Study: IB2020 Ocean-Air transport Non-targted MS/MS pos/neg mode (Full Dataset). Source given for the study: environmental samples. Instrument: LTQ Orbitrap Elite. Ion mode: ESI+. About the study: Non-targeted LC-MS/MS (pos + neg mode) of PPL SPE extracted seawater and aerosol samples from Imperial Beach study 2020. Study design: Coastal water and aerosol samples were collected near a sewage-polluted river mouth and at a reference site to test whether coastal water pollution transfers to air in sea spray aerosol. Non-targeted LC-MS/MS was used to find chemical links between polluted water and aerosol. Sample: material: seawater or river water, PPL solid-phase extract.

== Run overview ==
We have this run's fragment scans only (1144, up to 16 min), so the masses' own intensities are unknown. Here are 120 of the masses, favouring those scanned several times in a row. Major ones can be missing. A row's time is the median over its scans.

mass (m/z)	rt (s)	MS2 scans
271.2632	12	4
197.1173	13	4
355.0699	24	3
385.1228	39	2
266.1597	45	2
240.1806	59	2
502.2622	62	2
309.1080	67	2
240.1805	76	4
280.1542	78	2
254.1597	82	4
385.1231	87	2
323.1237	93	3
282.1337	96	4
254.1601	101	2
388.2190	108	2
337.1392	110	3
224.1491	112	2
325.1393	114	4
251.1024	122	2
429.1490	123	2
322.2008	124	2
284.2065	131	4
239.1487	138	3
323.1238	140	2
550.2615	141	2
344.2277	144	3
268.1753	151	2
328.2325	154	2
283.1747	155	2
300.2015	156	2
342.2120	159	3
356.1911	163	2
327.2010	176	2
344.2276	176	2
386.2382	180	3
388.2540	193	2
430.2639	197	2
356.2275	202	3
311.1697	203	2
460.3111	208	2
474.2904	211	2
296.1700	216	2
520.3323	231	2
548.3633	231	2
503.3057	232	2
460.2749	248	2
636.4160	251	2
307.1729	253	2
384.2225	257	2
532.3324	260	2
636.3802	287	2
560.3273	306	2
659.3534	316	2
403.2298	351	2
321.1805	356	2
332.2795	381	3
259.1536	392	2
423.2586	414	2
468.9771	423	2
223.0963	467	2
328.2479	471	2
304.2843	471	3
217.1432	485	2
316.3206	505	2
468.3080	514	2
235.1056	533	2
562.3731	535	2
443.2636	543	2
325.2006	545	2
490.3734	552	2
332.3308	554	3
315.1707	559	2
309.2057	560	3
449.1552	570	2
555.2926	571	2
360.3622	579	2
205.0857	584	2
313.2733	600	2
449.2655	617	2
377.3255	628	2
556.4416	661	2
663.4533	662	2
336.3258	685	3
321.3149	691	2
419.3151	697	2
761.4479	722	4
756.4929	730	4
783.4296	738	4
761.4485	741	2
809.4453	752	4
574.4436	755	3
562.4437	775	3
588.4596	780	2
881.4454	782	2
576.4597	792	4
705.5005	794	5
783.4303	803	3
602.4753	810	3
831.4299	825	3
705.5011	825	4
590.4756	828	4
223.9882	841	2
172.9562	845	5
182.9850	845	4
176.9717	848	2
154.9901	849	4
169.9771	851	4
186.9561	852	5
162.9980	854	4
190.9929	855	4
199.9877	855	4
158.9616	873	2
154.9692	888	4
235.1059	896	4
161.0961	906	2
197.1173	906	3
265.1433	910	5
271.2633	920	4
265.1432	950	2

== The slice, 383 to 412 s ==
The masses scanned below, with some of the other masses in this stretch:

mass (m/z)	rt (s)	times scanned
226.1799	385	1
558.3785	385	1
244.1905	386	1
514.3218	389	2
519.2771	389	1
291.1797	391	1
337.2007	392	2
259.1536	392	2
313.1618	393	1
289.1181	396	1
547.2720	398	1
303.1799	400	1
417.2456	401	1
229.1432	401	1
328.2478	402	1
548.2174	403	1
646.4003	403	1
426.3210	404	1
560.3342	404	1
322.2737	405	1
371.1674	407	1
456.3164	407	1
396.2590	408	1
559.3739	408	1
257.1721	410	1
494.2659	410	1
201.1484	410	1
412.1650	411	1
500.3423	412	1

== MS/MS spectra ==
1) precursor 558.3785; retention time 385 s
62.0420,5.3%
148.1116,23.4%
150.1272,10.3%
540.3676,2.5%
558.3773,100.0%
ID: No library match. No formula scored well. By mass alone: 150.1272 C10H16N+, 148.1116 C10H14N+.

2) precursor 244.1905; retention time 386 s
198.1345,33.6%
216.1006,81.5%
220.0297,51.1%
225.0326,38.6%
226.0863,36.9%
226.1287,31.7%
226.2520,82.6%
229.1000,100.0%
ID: The ion is C13H26NO3+. This scan alone may not settle the call.

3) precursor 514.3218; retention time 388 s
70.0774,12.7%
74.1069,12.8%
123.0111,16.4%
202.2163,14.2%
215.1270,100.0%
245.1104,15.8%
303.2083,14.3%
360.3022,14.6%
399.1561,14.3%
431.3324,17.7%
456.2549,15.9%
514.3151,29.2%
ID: Likely formula C23H44O11 ([M+NH4]+, ion C23H48NO11+). This scan alone may not settle the call. Confidence 0.92.
Peak formulas, by exact mass: 514.3151 = precursor | 215.1270 = C11H19O4+ | 202.2163 = C12H28NO+

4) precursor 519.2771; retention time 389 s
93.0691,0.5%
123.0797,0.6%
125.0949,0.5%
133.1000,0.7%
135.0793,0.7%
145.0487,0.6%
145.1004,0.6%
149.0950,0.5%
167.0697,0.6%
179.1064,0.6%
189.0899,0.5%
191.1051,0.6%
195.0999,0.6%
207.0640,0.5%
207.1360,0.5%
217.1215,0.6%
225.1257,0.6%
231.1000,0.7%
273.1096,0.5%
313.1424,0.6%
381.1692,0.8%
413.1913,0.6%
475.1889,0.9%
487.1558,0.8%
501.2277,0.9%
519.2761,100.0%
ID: Elutes with scan 3, and the two masses fit one molecule, C23H44O11, as [M+NH4]+ there and [M+Na]+ here. So this ion is probably C23H44NaO11+.
Peak formulas, by exact mass: 519.2761 = precursor | 231.1000 = C14H15O3+ | 225.1257 = C16H17O+ | 217.1215 = C14H17O2+ | 207.1360 = C13H19O2+ | 207.0640 = C11H11O4+ | 195.0999 = C11H15O3+ | 191.1051 = C12H15O2+ | 189.0899 = C12H13O2+ | 179.1064 = C11H15O2+ | 167.0697 = C9H11O3+ | 149.0950 = C10H13O+ | 145.1004 = C11H13+ | 145.0487 = C6H9O4+ | 135.0793 = C9H11O+ | 133.1000 = C10H13+ | 125.0949 = C8H13O+ | 123.0797 = C8H11O+ | 93.0691 = C7H9+

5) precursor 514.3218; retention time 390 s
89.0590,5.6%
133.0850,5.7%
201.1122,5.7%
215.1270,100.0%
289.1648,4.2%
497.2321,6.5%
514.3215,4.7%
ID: Tentative composition C23H48NO11+. This spectrum alone may not be enough to confirm it. Confidence 0.62.
Peak formulas, by exact mass: 514.3215 = precursor | 215.1270 = C11H19O4+ | 133.0850 = C6H13O3+ | 89.0590 = C4H9O2+

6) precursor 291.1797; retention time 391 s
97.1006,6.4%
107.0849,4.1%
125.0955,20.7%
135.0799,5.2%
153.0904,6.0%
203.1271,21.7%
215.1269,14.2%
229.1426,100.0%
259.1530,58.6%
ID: Likely formula C14H26O6 ([M+H]+, ion C14H27O6+). Confidence 0.98.
Peak formulas, by exact mass: 259.1530 = C13H23O5+ (CH4O lost) | 229.1426 = C12H21O4+ (C2H6O2 lost) | 215.1269 = C11H19O4+ (C3H8O2 lost) | 203.1271 = C10H19O4+ (C4H8O2 lost) | 153.0904 = C9H13O2+ | 135.0799 = C9H11O+ | 125.0955 = C8H13O+ (C6H14O5 lost) | 107.0849 = C8H11+ | 97.1006 = C7H13+ (C7H14O6 lost)

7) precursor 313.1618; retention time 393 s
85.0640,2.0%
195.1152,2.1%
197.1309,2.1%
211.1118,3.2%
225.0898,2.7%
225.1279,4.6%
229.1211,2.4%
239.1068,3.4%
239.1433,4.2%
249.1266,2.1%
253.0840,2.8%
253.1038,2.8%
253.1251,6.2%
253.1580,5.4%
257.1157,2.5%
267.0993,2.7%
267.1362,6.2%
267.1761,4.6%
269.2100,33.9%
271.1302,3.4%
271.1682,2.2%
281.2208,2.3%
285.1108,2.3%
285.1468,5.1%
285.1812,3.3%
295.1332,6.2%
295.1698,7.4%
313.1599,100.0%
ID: Appears at about the same time as scan 6, and together they fit one molecule, C14H26O6, as [M+H]+ there and [M+Na]+ here. The ion is then C14H26NaO6+.

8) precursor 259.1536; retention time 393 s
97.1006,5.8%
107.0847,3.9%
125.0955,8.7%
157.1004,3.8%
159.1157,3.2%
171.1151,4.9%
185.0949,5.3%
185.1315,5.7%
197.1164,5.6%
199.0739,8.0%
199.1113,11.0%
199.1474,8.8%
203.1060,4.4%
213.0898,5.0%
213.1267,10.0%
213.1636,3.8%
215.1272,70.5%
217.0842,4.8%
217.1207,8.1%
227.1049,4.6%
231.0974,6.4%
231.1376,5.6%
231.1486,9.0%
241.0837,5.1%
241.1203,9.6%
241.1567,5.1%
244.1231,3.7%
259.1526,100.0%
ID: Likely formula C13H22O5 ([M+H]+, ion C13H23O5+). This scan alone may not settle the call. Confidence 0.75.
Ranked candidates: 1,4,7-trioxacyclohexadecane-8,16-dione, O=C1CCCCCCCC(=O)OCCOCCO1 as [M+H]+ (44%) | 9-[2-(2-hydroxyethoxy)ethoxy]-9-oxononanoic acid, O=C(O)CCCCCCCC(=O)OCCOCCO as [M+H-H2O]+ (4%) | bis(2-hydroxyethyl) nonanedioate, O=C(CCCCCCCC(=O)OCCO)OCCO as [M+H-H2O]+ (3%) | other (49%)
Peak formulas, by exact mass: 259.1526 = precursor | 215.1272 = C11H19O4+ (C2H4O lost) | 197.1164 = C11H17O3+ (C2H6O2 lost) | 159.1157 = C12H15+ | 157.1004 = C12H13+ | 125.0955 = C8H13O+ (C5H10O4 lost) | 107.0847 = C8H11+ (C5H12O5 lost) | 97.1006 = C7H13+ (C6H10O5 lost)

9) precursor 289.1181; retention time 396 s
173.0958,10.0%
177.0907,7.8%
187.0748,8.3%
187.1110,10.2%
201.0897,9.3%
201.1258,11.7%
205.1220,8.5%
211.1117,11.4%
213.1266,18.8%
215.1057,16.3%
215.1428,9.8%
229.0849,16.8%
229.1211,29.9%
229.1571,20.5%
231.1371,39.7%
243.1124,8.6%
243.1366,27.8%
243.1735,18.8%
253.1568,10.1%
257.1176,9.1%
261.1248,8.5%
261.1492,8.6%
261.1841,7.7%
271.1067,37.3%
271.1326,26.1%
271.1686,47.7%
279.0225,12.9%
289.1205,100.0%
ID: The ion is C15H17N2O4+. This scan alone may not settle the call.

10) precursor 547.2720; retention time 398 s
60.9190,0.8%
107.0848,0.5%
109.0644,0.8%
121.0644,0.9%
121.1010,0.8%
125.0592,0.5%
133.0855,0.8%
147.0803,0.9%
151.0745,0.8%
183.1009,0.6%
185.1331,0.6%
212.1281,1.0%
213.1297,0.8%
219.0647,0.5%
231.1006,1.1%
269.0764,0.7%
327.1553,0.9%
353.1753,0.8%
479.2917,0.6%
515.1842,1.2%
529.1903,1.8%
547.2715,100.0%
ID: Likely formula C24H44O12 ([M+Na]+, ion C24H44NaO12+). Confidence 0.90. Likely class: Carboxylic acids and derivatives. This ion alone may not settle the call.
Peak formulas, by exact mass: 547.2715 = precursor | 231.1006 = C14H15O3+ | 219.0647 = C12H11O4+ | 183.1009 = C10H15O3+ | 151.0745 = C9H11O2+ | 147.0803 = C10H11O+ | 133.0855 = C6H13O3+ | 125.0592 = C7H9O2+ | 121.1010 = C9H13+ | 121.0644 = C8H9O+ | 109.0644 = C7H9O+ | 107.0848 = C8H11+

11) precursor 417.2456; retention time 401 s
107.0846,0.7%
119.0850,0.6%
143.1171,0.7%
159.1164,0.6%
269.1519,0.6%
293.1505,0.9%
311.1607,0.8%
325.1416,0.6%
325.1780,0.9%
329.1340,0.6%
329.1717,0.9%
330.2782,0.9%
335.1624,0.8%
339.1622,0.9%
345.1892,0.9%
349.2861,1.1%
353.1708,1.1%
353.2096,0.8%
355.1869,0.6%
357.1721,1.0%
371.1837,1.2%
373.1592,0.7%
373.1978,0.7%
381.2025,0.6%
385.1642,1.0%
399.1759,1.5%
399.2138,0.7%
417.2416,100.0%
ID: Tentative composition C19H38NaO8+. This scan alone may not settle the call.

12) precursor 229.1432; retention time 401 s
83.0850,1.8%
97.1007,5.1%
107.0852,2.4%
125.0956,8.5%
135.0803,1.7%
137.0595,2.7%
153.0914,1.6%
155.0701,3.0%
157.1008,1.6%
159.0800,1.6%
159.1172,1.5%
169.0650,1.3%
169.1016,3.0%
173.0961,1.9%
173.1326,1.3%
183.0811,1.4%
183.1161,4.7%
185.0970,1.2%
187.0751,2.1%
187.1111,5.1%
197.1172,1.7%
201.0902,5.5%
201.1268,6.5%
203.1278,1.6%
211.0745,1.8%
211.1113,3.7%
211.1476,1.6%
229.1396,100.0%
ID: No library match. No formula scored well. Losses from the precursor: CH4O to 197.1172, C5H8O4 to 97.1007, C6H10O4 to 83.0850. By mass alone: 125.0956 C8H13O+, 107.0852 C8H11+, 97.1007 C7H13+, 83.0850 C6H11+.

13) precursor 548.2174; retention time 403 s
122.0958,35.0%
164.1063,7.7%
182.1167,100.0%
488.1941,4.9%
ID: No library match. No formula scored well. By mass alone: 164.1063 C10H14NO+, 122.0958 C8H12N+.

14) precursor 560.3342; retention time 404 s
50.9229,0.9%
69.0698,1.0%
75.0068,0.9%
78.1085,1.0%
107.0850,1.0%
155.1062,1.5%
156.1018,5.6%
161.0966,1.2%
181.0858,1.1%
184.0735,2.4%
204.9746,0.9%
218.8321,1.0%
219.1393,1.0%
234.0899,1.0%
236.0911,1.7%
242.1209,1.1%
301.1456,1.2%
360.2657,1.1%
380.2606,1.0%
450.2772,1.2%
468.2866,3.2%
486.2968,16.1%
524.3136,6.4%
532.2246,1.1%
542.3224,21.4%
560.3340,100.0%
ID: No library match. No formula scored well. Losses from the precursor: H2O to 542.3224. By mass alone: 155.1062 C9H15O2+.

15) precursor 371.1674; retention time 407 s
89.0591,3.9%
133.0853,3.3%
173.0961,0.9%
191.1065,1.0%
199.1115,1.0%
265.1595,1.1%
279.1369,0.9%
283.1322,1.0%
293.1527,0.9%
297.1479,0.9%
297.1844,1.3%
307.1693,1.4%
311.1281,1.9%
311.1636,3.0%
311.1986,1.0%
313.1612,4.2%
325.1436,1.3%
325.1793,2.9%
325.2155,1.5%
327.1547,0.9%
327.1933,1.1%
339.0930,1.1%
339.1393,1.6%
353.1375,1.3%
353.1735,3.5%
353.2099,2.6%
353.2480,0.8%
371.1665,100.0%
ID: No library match. No formula scored well. Losses from the precursor: CH4O to 339.1393. By mass alone: 133.0853 C6H13O3+, 89.0591 C4H9O2+.

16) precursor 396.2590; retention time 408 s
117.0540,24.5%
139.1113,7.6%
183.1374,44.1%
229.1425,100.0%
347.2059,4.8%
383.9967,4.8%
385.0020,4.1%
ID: Likely formula C18H34O8 ([M+NH4]+, ion C18H38NO8+).

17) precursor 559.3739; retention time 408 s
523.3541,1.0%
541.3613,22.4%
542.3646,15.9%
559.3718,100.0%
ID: Tentative composition C32H51N2O6+. This scan alone may not settle the call. Confidence 0.78.
Ranked candidates for C32H50N2O6 [M+H]+: CC1(C)CC(C(CC(=O)O)NC(=O)CON=C2C=C3CCC4C(CCC5(C)C4CCC5(C)O)C3(C)CC2)CCO1 (12%) | CC1CCC2(OC1)OC1CC3C4CCC5CC(NC(=O)CC(=O)NCCO)CCC5(C)C4CC(=O)C3(C)C1C2C (7%) | other (81%)
Peak formulas, by exact mass: 559.3718 = precursor | 541.3613 = C32H49N2O5+ (H2O lost)

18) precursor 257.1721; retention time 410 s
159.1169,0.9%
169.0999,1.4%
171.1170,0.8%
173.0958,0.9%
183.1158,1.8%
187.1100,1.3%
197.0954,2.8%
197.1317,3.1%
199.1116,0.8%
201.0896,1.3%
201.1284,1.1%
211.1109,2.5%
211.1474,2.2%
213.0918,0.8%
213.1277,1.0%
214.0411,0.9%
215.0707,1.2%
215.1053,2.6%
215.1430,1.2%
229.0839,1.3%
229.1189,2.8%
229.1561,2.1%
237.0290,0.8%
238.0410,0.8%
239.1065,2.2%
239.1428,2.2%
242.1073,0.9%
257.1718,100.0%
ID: The ion is C12H26NaO4+. This ion alone may not settle the call.

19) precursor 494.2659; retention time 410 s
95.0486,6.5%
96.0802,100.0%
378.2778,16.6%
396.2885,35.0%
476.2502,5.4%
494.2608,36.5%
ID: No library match. No formula scored well. Losses from the precursor: H3PO4 to 396.2885. By mass alone: 96.0802 C6H10N+, 95.0486 C6H7O+.

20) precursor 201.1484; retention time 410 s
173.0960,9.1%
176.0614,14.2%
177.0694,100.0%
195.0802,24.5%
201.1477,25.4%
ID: Tentative composition C11H21O3+. Possibly formed in the source.

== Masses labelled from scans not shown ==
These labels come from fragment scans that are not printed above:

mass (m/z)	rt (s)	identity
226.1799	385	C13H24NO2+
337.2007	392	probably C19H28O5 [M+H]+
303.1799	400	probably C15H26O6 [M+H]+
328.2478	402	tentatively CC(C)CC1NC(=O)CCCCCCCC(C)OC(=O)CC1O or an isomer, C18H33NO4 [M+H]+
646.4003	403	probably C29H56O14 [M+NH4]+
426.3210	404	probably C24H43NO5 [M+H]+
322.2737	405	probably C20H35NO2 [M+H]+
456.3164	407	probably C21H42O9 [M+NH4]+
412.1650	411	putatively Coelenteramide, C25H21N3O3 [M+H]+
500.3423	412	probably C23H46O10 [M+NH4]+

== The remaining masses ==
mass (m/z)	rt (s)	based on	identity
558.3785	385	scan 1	unassigned
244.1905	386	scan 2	probably C13H26NO3+
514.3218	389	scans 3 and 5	probably C23H44O11 [M+NH4]+, in a PEG-type series, so probably a contaminant
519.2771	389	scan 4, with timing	probably [M+Na]+ of the molecule that gives 514.3218 (C23H44O11), in a PEG-type series, so probably a contaminant
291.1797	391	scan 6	probably C14H26O6 [M+H]+
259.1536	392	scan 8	probably C13H22O5 [M+H]+
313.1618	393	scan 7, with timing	probably [M+Na]+ of the molecule that gives 291.1797 (C14H26O6)
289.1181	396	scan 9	probably C15H17N2O4+
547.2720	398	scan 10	probably C24H44O12 [M+Na]+
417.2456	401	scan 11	tentatively C19H38NaO8+
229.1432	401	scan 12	unassigned
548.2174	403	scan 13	unassigned
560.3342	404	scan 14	unassigned
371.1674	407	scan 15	unassigned
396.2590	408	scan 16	probably C18H34O8 [M+NH4]+
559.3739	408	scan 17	tentatively C32H51N2O6+
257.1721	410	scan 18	probably C12H26NaO4+
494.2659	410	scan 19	unassigned
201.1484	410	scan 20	tentatively C11H21O3+

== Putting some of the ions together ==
- At 389 s, 2 masses probably come from one molecule, C23H44O11, in a PEG-type series, so probably a contaminant: 514.3218 [M+NH4]+ and 519.2771 [M+Na]+.
- At 391 s, 2 masses probably come from one molecule, C14H26O6: 291.1797 [M+H]+ and 313.1618 [M+Na]+.